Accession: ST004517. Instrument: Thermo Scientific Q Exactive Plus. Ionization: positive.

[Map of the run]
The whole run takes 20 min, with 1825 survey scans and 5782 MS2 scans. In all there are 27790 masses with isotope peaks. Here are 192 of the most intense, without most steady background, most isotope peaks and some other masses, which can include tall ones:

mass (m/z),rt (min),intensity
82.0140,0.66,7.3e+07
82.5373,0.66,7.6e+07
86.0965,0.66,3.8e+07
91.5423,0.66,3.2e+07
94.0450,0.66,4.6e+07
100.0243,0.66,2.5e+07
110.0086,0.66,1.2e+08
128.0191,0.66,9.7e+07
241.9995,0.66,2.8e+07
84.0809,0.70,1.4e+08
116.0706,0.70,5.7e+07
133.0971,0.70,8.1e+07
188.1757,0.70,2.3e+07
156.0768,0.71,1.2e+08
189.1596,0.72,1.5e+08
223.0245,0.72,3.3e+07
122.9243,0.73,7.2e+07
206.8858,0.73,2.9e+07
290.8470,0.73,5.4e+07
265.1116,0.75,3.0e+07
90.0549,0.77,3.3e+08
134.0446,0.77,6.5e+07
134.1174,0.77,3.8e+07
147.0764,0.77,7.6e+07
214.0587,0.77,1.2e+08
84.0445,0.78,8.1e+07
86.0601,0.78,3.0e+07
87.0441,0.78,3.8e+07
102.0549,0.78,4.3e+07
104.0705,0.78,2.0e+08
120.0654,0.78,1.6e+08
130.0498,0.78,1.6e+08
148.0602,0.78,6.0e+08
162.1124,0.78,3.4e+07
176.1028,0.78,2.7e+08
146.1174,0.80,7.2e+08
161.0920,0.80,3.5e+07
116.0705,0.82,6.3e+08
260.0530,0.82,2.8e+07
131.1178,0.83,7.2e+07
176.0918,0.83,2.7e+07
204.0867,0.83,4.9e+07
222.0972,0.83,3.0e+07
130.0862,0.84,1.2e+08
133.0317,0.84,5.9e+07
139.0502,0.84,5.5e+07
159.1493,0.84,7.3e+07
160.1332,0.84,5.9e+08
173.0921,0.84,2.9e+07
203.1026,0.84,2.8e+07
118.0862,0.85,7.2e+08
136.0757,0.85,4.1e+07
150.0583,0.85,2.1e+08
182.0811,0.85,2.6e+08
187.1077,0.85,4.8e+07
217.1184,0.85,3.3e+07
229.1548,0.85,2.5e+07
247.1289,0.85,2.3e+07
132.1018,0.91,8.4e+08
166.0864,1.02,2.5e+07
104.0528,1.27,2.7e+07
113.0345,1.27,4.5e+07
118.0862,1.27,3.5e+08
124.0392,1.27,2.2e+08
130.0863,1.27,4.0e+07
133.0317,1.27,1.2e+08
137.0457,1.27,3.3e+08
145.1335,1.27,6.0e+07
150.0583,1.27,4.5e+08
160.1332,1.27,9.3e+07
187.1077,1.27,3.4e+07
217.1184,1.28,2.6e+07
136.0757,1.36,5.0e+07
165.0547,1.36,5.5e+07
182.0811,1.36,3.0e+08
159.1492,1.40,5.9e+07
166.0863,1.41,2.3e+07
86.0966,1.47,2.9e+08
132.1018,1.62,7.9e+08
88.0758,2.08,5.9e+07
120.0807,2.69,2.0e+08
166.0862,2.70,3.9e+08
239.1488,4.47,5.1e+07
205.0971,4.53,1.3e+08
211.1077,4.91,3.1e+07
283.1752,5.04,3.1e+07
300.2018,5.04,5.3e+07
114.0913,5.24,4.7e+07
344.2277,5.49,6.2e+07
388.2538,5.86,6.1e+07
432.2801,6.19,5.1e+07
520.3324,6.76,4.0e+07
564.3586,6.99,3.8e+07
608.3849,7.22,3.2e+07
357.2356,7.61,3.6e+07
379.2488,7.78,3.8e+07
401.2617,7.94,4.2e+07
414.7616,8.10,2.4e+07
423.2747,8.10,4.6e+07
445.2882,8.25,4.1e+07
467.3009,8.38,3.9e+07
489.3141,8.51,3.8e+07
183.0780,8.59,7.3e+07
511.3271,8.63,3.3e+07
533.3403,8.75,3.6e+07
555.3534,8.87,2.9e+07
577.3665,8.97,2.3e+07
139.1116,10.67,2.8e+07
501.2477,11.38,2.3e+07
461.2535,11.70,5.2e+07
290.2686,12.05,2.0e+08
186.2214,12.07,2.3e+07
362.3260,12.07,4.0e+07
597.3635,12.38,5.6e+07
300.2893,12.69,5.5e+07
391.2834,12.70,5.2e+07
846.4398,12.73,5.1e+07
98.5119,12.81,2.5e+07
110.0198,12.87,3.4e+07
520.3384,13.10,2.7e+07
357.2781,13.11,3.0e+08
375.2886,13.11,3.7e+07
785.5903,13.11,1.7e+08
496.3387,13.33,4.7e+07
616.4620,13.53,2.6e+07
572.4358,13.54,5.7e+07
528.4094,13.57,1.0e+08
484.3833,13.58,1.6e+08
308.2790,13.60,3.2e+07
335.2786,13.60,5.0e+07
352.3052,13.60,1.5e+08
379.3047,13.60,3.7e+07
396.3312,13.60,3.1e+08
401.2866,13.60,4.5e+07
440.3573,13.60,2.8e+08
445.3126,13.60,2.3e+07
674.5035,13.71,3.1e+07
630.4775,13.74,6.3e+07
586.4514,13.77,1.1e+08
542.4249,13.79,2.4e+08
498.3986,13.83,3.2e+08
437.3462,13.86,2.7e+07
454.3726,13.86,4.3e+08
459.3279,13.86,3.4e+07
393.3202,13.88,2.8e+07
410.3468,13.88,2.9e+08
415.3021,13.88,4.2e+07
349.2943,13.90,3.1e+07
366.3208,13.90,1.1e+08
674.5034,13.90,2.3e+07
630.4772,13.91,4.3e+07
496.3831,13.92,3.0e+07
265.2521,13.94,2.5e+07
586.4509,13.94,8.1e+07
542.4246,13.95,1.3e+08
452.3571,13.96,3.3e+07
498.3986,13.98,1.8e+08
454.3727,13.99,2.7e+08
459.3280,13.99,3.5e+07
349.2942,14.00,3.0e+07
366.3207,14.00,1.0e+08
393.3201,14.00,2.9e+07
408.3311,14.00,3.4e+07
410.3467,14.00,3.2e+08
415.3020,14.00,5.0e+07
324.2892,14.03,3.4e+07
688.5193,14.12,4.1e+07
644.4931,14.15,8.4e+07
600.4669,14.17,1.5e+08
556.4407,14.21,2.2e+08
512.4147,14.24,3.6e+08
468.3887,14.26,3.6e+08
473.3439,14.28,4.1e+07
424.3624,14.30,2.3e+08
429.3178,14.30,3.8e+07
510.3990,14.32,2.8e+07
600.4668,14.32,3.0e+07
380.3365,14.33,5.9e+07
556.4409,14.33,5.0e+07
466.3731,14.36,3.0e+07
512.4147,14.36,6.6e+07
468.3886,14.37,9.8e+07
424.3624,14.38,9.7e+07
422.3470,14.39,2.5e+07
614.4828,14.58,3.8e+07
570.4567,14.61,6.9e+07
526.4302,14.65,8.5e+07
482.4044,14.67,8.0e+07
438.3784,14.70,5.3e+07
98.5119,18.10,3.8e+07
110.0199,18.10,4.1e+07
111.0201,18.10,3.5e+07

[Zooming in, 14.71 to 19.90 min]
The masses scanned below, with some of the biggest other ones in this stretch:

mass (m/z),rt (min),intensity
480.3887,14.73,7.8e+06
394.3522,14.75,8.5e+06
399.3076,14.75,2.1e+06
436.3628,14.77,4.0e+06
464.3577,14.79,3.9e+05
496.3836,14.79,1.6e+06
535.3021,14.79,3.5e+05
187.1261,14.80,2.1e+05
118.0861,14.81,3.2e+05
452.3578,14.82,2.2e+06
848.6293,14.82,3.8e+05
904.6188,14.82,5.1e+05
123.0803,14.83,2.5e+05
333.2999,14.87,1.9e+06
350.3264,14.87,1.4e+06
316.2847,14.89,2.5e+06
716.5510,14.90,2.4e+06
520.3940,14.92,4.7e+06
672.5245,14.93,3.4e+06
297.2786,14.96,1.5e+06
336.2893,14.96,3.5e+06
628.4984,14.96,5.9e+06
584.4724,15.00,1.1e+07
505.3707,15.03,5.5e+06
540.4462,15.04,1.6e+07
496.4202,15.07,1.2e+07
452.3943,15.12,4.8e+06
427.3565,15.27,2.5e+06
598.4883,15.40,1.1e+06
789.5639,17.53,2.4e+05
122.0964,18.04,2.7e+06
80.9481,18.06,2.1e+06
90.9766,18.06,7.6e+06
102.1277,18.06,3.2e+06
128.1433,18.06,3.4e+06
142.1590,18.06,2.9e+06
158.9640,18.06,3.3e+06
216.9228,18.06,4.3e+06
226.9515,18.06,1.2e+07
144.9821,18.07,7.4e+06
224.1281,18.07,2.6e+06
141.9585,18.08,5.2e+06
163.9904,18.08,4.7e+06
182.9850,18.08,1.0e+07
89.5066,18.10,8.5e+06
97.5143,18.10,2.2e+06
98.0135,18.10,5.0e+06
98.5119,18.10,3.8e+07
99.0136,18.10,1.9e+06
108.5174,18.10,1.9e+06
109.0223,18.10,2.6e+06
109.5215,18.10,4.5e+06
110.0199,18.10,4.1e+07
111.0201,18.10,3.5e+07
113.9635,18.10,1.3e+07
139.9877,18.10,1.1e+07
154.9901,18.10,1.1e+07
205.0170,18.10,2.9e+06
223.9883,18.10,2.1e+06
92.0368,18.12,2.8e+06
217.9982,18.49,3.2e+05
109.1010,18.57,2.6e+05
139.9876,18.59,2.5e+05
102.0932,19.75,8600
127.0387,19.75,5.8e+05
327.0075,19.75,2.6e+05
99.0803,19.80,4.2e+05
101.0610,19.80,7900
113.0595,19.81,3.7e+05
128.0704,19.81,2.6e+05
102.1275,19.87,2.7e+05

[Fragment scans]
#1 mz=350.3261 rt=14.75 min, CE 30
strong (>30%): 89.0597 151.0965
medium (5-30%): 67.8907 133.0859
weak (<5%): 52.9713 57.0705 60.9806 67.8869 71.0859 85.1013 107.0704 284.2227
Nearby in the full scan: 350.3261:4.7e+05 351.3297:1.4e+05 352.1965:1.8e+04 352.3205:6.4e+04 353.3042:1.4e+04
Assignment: C19H44NO4+; most likely C19H40O4 as [M+NH4]+. No structure assigned. Likely class: Organooxygen compounds.
Possible structures for C19H40O4 [M+NH4]+ (probability): 2-[2-(2-tridecoxyethoxy)ethoxy]ethanol, CCCCCCCCCCCCCOCCOCCOCCO 0.50; 2-[2-(2-tridecan-2-yloxyethoxy)ethoxy]ethanol, CCCCCCCCCCCC(C)OCCOCCOCCO 0.09; something else 0.41
Peak assignments: 151.0965: C6H15O4+; 57.0705: C4H9+

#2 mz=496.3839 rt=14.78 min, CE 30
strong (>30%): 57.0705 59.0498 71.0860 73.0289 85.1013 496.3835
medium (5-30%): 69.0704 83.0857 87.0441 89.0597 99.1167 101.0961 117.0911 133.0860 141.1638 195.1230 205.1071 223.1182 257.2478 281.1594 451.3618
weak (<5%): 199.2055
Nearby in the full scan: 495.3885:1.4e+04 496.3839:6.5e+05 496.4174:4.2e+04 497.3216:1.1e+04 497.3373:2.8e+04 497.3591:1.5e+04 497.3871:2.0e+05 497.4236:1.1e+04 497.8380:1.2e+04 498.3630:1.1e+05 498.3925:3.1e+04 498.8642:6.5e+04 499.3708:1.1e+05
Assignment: C25H54NO8+; most likely C25H50O8 as [M+NH4]+. No structure assigned. This scan alone may not settle the call.
Possible structures for C25H50O8 [M+NH4]+ (probability): CCCCCCCCCCCCOCCOCCOCCOCCOCCOCCOC=O (in silico) 0.15; something else 0.85
Peak assignments: 496.3835: precursor; 451.3618: C24H51O7+; 281.1594: C12H25O7+; 257.2478: C16H33O2+; 223.1182: C9H19O6+; 205.1071: C9H17O5+; 199.2055: C13H27O+; 195.1230: C8H19O5+; 141.1638: C10H21+; 117.0911: C6H13O2+; 101.0961: C6H13O+; 99.1167: C7H15+; 89.0597: C4H9O2+; 87.0441: C4H7O2+; 85.1013: C6H13+; 83.0857: C6H11+; 73.0289: C3H5O2+; 71.0860: C5H11+; 69.0704: C5H9+; 59.0498: C3H7O+; 57.0705: C4H9+

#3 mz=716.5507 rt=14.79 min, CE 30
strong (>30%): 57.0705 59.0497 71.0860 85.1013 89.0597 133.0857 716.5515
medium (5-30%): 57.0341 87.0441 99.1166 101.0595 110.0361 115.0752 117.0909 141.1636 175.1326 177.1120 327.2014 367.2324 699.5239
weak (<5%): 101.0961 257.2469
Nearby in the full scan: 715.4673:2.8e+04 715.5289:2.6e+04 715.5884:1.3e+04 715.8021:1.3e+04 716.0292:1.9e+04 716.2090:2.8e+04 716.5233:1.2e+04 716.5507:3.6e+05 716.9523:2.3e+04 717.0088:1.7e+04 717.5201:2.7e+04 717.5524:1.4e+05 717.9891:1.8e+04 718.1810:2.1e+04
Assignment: C36H78NO12+; most likely C36H74O12 as [M+NH4]+. No structure assigned. Likely class: Organooxygen compounds.
Possible structures for C36H74O12 [M+NH4]+ (probability): CCCCCCCCCCOCC(C)OCC(C)OCC(C)OCC(C)OCCOCCOCCOCCOCCOCCOCCO (in silico) 0.16; something else 0.84
Peak assignments: 716.5515: precursor; 699.5239: C36H75O12+; 367.2324: C17H35O8+; 327.2014: C14H31O8+; 257.2469: C16H33O2+; 177.1120: C8H17O4+; 175.1326: C9H19O3+; 141.1636: C10H21+; 117.0909: C6H13O2+; 115.0752: C6H11O2+; 101.0961: C6H13O+; 101.0595: C5H9O2+; 99.1166: C7H15+; 89.0597: C4H9O2+; 87.0441: C4H7O2+; 85.1013: C6H13+; 71.0860: C5H11+; 59.0497: C3H7O+; 57.0705: C4H9+; 57.0341: C3H5O+

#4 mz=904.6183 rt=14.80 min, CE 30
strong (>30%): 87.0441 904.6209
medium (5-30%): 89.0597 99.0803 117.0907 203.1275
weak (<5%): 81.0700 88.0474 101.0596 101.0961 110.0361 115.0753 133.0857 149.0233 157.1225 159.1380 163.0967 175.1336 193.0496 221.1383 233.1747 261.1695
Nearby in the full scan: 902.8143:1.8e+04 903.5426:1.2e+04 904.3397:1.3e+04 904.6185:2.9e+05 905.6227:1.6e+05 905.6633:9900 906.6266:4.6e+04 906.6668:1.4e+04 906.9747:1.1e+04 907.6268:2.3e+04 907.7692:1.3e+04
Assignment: Low-mass fragments fit 99.0803 C6H11O+, 89.0597 C4H9O2+, 87.0441 C4H7O2+. Formula: undetermined. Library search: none.

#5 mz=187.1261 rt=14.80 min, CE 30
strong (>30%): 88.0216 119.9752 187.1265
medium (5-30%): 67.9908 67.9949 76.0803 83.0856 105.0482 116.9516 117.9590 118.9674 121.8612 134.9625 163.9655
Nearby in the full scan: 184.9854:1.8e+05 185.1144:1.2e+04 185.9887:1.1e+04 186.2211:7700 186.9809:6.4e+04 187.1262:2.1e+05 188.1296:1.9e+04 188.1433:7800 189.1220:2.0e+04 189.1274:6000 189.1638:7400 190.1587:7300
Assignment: Likely 3-cyclohexyl-1,1-dimethylthiourea, CN(C)C(=S)NC1CCCCC1 (C9H18N2S, [M+H]+).
Possible structures for C9H18N2S [M+H]+ (probability): 3-cyclohexyl-1,1-dimethylthiourea, CN(C)C(=S)NC1CCCCC1 0.71; something else 0.29
Peak assignments: 187.1265: precursor; 105.0482: C3H9N2S+; 88.0216: C3H6NS+; 83.0856: C6H11+ (*C1CCCCC1)

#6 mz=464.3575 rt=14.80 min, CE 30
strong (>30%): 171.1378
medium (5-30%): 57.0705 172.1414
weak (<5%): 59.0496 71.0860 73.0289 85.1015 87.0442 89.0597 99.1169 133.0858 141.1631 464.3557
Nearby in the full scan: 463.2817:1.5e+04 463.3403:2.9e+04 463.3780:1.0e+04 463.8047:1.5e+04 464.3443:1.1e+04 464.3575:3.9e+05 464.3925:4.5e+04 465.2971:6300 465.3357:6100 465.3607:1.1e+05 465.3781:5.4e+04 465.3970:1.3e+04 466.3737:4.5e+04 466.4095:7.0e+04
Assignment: The ion is C24H50NO7+.
Peak assignments: 464.3557: precursor; 171.1378: C10H19O2+; 57.0705: C4H9+

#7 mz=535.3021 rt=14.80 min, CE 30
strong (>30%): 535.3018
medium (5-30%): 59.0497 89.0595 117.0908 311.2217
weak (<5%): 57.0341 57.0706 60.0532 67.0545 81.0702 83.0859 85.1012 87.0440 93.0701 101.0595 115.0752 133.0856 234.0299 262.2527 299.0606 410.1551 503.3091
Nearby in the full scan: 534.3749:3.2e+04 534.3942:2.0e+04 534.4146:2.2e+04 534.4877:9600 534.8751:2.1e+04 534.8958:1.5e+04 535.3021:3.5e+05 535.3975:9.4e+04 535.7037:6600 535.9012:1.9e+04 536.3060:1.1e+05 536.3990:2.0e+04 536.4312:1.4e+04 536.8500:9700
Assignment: Low-mass fragments fit 117.0908 C6H13O2+, 115.0752 C6H11O2+, 101.0595 C5H9O2+, 93.0701 C7H9+, 89.0595 C4H9O2+, 87.0440 C4H7O2+, 85.1012 C6H13+, 83.0859 C6H11+, 81.0702 C6H9+, 67.0545 C5H7+, 59.0497 C3H7O+, 57.0706 C4H9+, 57.0341 C3H5O+. Often a marker: 89.0595 (polyethylene glycol unit); isomers are possible. Ranked ion formulas (unconfirmed): C28H43N2O8+ 0.27. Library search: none.

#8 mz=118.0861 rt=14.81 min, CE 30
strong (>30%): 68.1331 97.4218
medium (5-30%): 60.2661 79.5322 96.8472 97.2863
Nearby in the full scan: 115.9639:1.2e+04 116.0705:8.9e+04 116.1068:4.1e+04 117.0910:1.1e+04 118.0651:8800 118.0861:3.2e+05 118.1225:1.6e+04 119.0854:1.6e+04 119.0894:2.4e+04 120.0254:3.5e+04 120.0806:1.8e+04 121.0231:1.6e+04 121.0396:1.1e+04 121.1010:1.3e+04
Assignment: Ion formula probably C5H12NO2+. This scan alone may not settle the call. Much of the strong signal is not assigned to this ion.

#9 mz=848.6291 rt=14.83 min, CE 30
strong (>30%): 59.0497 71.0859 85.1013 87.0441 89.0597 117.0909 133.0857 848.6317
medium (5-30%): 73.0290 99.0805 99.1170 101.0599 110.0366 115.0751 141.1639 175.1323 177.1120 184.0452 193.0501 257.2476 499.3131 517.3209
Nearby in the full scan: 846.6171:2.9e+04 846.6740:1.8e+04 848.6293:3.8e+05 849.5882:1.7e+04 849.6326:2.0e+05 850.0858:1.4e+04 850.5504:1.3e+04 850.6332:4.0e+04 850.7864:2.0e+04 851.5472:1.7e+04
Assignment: Ion formula probably C42H90NO15+.
Possible structures for C42H86O15 [M+NH4]+ (probability): CCCCCCCCCCOCC(C)OCC(C)OCC(C)OCC(C)OCCOCCOCCOCCOCCOCCOCCOCCOCCOCCO (in silico) 0.21; something else 0.79
Peak assignments: 848.6317: precursor; 517.3209: C23H49O12+; 257.2476: C16H33O2+; 193.0501: C10H9O4+; 184.0452: C4H10NO7+; 177.1120: C8H17O4+; 175.1323: C9H19O3+; 141.1639: C10H21+; 117.0909: C6H13O2+; 115.0751: C6H11O2+; 101.0599: C5H9O2+; 99.1170: C7H15+; 99.0805: C6H11O+; 89.0597: C4H9O2+; 87.0441: C4H7O2+; 85.1013: C6H13+; 73.0290: C3H5O2+; 71.0859: C5H11+; 59.0497: C3H7O+

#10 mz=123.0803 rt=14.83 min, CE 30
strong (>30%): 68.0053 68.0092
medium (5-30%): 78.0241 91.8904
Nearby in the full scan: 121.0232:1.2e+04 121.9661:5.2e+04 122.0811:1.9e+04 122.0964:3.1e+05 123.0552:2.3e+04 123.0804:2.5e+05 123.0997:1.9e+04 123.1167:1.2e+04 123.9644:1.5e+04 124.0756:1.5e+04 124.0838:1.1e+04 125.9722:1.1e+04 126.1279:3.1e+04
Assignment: Ion formula probably C8H11O+. Much of the strong signal is not assigned to this ion.

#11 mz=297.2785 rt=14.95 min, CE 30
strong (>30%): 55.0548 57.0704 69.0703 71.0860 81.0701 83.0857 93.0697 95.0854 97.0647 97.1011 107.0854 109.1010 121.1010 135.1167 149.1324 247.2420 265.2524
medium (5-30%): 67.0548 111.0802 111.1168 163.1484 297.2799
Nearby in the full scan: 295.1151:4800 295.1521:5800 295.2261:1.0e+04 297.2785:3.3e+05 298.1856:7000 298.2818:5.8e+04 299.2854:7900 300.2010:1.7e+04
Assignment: A weak lead: FA 18:1 methyl ester, C19H36O2, [M+H]+.
Peak assignments: 297.2799: precursor; 265.2524: C18H33O+; 247.2420: C18H31+; 163.1484: C12H19+; 149.1324: C11H17+; 135.1167: C10H15+; 121.1010: C9H13+; 111.1168: C8H15+; 111.0802: C7H11O+; 109.1010: C8H13+; 107.0854: C8H11+; 97.1011: C7H13+; 97.0647: C6H9O+; 95.0854: C7H11+; 93.0697: C7H9+; 83.0857: C6H11+; 81.0701: C6H9+; 71.0860: C5H11+; 69.0703: C5H9+; 67.0548: C5H7+; 57.0704: C4H9+; 55.0548: C4H7+

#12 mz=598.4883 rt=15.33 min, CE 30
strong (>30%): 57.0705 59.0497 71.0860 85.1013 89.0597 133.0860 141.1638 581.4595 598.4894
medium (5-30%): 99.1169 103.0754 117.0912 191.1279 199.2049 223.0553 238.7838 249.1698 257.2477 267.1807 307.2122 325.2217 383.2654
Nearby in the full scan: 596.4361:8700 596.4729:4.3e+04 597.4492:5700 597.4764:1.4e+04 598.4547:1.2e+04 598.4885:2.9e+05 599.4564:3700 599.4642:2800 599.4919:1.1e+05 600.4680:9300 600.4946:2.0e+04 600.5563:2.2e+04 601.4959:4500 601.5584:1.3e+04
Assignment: C31H68NO9+; most likely C31H64O9 as [M+NH4]+. No structure assigned. Likely class: Organooxygen compounds.
Possible structures for C31H64O9 [M+NH4]+ (probability): CCCCCCCCCCOCC(C)OCC(C)OCC(C)OCC(C)OCC(C)OCCOCCOCCO (in silico) 0.13; something else 0.87
Peak assignments: 598.4894: precursor; 383.2654: C18H39O8+; 325.2217: C15H33O7+; 307.2122: C15H31O6+; 267.1807: C12H27O6+; 257.2477: C16H33O2+; 249.1698: C12H25O5+; 199.2049: C13H27O+; 191.1279: C9H19O4+; 141.1638: C10H21+; 117.0912: C6H13O2+; 103.0754: C5H11O2+; 99.1169: C7H15+; 85.1013: C6H13+; 71.0860: C5H11+; 59.0497: C3H7O+; 57.0705: C4H9+

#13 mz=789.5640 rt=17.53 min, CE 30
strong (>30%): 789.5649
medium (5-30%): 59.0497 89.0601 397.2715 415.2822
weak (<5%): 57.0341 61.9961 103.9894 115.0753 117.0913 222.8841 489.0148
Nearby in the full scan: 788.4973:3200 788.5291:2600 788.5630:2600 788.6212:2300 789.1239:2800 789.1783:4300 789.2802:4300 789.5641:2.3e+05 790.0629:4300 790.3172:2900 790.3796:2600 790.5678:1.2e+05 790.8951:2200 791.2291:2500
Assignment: Low-mass fragments fit 117.0913 C6H13O2+, 115.0753 C6H11O2+, 89.0601 C4H9O2+, 59.0497 C3H7O+, 57.0341 C3H5O+. Often a marker: 89.0601 (polyethylene glycol unit); isomers are possible. Formula: undetermined. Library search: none.

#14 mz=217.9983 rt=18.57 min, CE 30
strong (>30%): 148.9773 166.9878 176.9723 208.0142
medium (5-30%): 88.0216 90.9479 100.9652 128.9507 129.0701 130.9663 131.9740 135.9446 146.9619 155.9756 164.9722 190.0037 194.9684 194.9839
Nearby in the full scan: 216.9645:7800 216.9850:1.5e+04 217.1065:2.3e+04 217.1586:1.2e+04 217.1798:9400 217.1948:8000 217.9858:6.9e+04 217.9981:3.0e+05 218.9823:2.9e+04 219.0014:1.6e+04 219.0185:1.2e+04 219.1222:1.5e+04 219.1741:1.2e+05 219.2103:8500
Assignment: Likely inorganic or metal-containing ion.

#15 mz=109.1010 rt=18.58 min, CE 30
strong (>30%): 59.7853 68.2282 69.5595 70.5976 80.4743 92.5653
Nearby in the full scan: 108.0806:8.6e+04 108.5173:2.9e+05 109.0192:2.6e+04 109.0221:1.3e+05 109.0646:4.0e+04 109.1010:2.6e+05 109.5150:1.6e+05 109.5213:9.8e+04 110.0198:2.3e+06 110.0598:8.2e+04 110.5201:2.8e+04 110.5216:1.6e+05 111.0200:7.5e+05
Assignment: The ion is C8H13+. May be an in-source fragment. Much of the strong signal is not assigned to this ion. The spectrum may be mixed.

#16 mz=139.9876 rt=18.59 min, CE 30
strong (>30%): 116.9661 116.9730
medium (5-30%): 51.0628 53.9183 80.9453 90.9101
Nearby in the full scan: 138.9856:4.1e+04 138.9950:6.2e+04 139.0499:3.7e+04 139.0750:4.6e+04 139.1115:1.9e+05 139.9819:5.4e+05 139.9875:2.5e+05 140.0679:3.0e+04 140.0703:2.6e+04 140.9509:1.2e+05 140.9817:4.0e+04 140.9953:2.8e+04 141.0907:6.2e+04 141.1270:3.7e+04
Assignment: Likely inorganic or metal-containing ion. The spectrum may be mixed.

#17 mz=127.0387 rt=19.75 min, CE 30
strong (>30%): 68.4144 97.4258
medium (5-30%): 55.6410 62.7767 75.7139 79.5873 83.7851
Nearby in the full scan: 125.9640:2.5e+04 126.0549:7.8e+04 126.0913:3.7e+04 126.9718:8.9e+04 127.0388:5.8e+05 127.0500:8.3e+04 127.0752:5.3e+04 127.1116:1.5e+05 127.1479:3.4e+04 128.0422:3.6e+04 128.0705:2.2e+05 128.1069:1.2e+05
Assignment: Ion formula probably C6H7O3+. This ion alone may not settle the call. Much of the strong signal is not assigned to this ion.

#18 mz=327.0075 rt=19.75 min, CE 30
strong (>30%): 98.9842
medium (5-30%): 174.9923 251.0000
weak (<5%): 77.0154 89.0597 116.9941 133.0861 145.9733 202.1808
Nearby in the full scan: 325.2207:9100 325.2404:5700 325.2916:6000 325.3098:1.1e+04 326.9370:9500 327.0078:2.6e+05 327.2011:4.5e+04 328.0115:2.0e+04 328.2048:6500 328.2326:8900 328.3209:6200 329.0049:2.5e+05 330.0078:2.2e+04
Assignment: Ion formula probably C9H19Cl3O4P+.
Possible structures for C9H18Cl3O4P [M+H]+ (probability): Tris(2-chloropropyl) phosphate, CC(Cl)COP(=O)(OCC(C)Cl)OCC(C)Cl 0.19; Tris(1-chloro-2-propyl)phosphate, CC(CCl)OP(=O)(OC(C)CCl)OC(C)CCl 0.17; bis(1-chloropropan-2-yl) 2-chloropropyl phosphate, CC(Cl)COP(=O)(OC(C)CCl)OC(C)CCl 0.06; 1-chloropropan-2-yl bis(2-chloropropyl) phosphate, CC(Cl)COP(=O)(OCC(C)Cl)OC(C)CCl 0.04; Tris(3-chloropropyl) phosphate, O=P(OCCCCl)(OCCCCl)OCCCCl 0.04; something else 0.50

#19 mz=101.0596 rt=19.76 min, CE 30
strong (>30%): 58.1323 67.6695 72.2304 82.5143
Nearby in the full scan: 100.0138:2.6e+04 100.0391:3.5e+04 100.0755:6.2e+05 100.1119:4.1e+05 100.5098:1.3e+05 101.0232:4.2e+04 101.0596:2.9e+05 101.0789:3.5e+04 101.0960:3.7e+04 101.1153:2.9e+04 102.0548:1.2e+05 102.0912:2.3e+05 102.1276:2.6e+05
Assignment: Ion formula probably C5H9O2+. May be an in-source fragment. Much of the strong signal is not assigned to this ion. The spectrum may be mixed.

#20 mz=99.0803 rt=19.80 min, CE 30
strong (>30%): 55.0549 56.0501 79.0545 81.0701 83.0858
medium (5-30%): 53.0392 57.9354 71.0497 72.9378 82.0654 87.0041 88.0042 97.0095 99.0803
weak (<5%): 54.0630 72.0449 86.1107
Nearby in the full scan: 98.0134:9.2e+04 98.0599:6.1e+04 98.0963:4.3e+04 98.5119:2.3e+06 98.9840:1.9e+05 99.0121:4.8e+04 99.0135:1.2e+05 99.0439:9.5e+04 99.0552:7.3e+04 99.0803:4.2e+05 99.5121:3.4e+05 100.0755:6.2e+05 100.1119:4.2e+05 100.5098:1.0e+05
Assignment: C6H11O+; most likely C6H10O as [M+H]+. No structure assigned. The spectrum may be mixed.

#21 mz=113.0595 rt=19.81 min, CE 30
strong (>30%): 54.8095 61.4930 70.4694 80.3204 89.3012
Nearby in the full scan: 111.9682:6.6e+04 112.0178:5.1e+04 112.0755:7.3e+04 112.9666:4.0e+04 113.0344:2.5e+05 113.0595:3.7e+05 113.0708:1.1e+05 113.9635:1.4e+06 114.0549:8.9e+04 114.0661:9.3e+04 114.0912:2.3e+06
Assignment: Ion formula probably C6H9O2+. This scan alone may not settle the call. Much of the strong signal is not assigned to this ion. The spectrum may be mixed.

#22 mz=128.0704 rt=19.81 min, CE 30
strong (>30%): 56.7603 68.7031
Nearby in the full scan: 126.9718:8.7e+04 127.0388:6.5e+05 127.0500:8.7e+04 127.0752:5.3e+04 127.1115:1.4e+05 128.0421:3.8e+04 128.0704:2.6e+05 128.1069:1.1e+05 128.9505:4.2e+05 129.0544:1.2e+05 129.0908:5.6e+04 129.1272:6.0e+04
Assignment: Ion formula probably C6H10NO2+. This ion alone may not settle the call. Much of the strong signal is not assigned to this ion.

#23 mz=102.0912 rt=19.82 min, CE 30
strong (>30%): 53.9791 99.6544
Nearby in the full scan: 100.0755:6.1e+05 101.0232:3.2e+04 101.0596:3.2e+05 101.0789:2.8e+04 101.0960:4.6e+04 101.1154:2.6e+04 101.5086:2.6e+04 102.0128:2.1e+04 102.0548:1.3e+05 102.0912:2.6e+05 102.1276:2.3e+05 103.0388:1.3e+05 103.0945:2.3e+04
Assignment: Ion formula probably C5H12NO+. This ion alone may not settle the call. Much of the strong signal is not assigned to this ion. The spectrum may be mixed.

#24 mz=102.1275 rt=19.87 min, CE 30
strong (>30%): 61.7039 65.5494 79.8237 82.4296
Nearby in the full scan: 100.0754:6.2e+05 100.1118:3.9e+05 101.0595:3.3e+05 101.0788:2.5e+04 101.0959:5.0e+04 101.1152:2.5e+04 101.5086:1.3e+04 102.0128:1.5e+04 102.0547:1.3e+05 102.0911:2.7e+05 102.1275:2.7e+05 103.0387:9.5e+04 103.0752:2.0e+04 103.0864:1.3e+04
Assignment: Ion formula probably C6H16N+. This scan alone may not settle the call. Much of the strong signal is not assigned to this ion. The spectrum may be mixed.

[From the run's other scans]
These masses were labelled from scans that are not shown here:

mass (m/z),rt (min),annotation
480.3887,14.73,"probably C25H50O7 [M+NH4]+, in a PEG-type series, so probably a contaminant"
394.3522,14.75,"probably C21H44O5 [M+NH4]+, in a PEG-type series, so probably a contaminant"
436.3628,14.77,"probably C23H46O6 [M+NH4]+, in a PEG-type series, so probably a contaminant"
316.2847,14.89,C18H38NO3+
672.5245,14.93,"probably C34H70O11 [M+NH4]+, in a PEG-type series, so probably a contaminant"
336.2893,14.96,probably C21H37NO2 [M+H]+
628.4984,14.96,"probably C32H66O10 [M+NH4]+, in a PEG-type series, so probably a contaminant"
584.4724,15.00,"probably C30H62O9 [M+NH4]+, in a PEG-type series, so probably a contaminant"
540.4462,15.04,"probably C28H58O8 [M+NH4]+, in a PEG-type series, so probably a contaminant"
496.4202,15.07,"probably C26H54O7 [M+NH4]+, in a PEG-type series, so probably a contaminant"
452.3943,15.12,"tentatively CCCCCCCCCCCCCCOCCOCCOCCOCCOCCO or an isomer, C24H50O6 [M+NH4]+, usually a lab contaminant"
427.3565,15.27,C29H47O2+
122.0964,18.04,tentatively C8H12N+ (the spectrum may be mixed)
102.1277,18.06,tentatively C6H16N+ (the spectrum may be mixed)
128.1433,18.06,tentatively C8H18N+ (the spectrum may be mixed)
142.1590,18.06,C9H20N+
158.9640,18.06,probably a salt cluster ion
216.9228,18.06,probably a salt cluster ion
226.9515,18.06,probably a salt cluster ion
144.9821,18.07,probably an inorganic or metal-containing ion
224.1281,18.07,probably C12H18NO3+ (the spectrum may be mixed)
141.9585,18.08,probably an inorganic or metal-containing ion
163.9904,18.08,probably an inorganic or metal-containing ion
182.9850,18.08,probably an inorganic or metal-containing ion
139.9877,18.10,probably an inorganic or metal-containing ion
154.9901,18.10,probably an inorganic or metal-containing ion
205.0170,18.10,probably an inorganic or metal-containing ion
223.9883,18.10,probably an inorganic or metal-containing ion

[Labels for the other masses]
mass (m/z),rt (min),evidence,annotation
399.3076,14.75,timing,"probably [M+Na]+ of the molecule that gives 394.3522 (C21H44O5), in a PEG-type series, so probably a contaminant"
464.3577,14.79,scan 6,C24H50NO7+
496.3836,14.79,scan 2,probably C25H50O8 [M+NH4]+
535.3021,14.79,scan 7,not assigned
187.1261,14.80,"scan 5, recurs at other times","likely 3-cyclohexyl-1,1-dimethylthiourea, C9H18N2S [M+H]+ (perhaps background, or a peak's tail)"
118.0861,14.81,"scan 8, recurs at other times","tentatively C5H12NO2+ (the spectrum may be mixed) (perhaps background, or a peak's tail)"
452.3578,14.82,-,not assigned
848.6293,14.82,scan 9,tentatively C42H90NO15+
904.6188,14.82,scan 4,not assigned
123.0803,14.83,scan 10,tentatively C8H11O+ (the spectrum may be mixed)
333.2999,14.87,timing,probably [M+H]+ of the molecule that gives 350.3264 (C19H40O4)
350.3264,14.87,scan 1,probably C19H40O4 [M+NH4]+
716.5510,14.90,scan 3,"probably C36H74O12 [M+NH4]+, in a PEG-type series, so probably a contaminant"
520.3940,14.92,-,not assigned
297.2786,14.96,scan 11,"tentatively FA 18:1 methyl ester, C19H36O2 [M+H]+"
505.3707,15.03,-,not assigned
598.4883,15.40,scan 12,probably C31H64O9 [M+NH4]+
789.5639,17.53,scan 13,not assigned
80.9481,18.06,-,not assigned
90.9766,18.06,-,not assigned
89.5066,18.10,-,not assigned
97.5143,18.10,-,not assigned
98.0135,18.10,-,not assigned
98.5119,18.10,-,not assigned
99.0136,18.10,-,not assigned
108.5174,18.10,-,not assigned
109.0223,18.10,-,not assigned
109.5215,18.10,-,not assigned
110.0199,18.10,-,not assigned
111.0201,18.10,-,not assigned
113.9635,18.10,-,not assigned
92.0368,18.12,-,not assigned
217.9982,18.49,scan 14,probably an inorganic or metal-containing ion
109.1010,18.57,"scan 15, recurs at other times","probably C8H13+ (the spectrum may be mixed) (perhaps background, or a peak's tail)"
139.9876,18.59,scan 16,probably an inorganic or metal-containing ion
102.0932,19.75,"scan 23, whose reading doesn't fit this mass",not assigned
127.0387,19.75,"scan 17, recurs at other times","tentatively C6H7O3+ (the spectrum may be mixed) (perhaps background, or a peak's tail)"
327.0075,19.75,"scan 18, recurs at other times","tentatively C9H19Cl3O4P+ (perhaps background, or a peak's tail)"
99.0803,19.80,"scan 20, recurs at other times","probably C6H10O [M+H]+ (the spectrum may be mixed) (perhaps background, or a peak's tail)"
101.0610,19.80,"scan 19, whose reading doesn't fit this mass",not assigned
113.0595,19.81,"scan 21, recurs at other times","tentatively C6H9O2+ (the spectrum may be mixed) (perhaps background, or a peak's tail)"
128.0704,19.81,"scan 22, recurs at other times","tentatively C6H10NO2+ (the spectrum may be mixed) (perhaps background, or a peak's tail)"
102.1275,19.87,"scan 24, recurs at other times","tentatively C6H16N+ (the spectrum may be mixed) (perhaps background, or a peak's tail)"

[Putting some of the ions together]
- At 14.75 min, 2 masses probably come from one molecule, C21H44O5, in a PEG-type series, so probably a contaminant: 394.3522 [M+NH4]+ and 399.3076 [M+Na]+.
- At 14.87 min, 2 masses probably come from one molecule, C19H40O4: 350.3264 [M+NH4]+ and 333.2999 [M+H]+.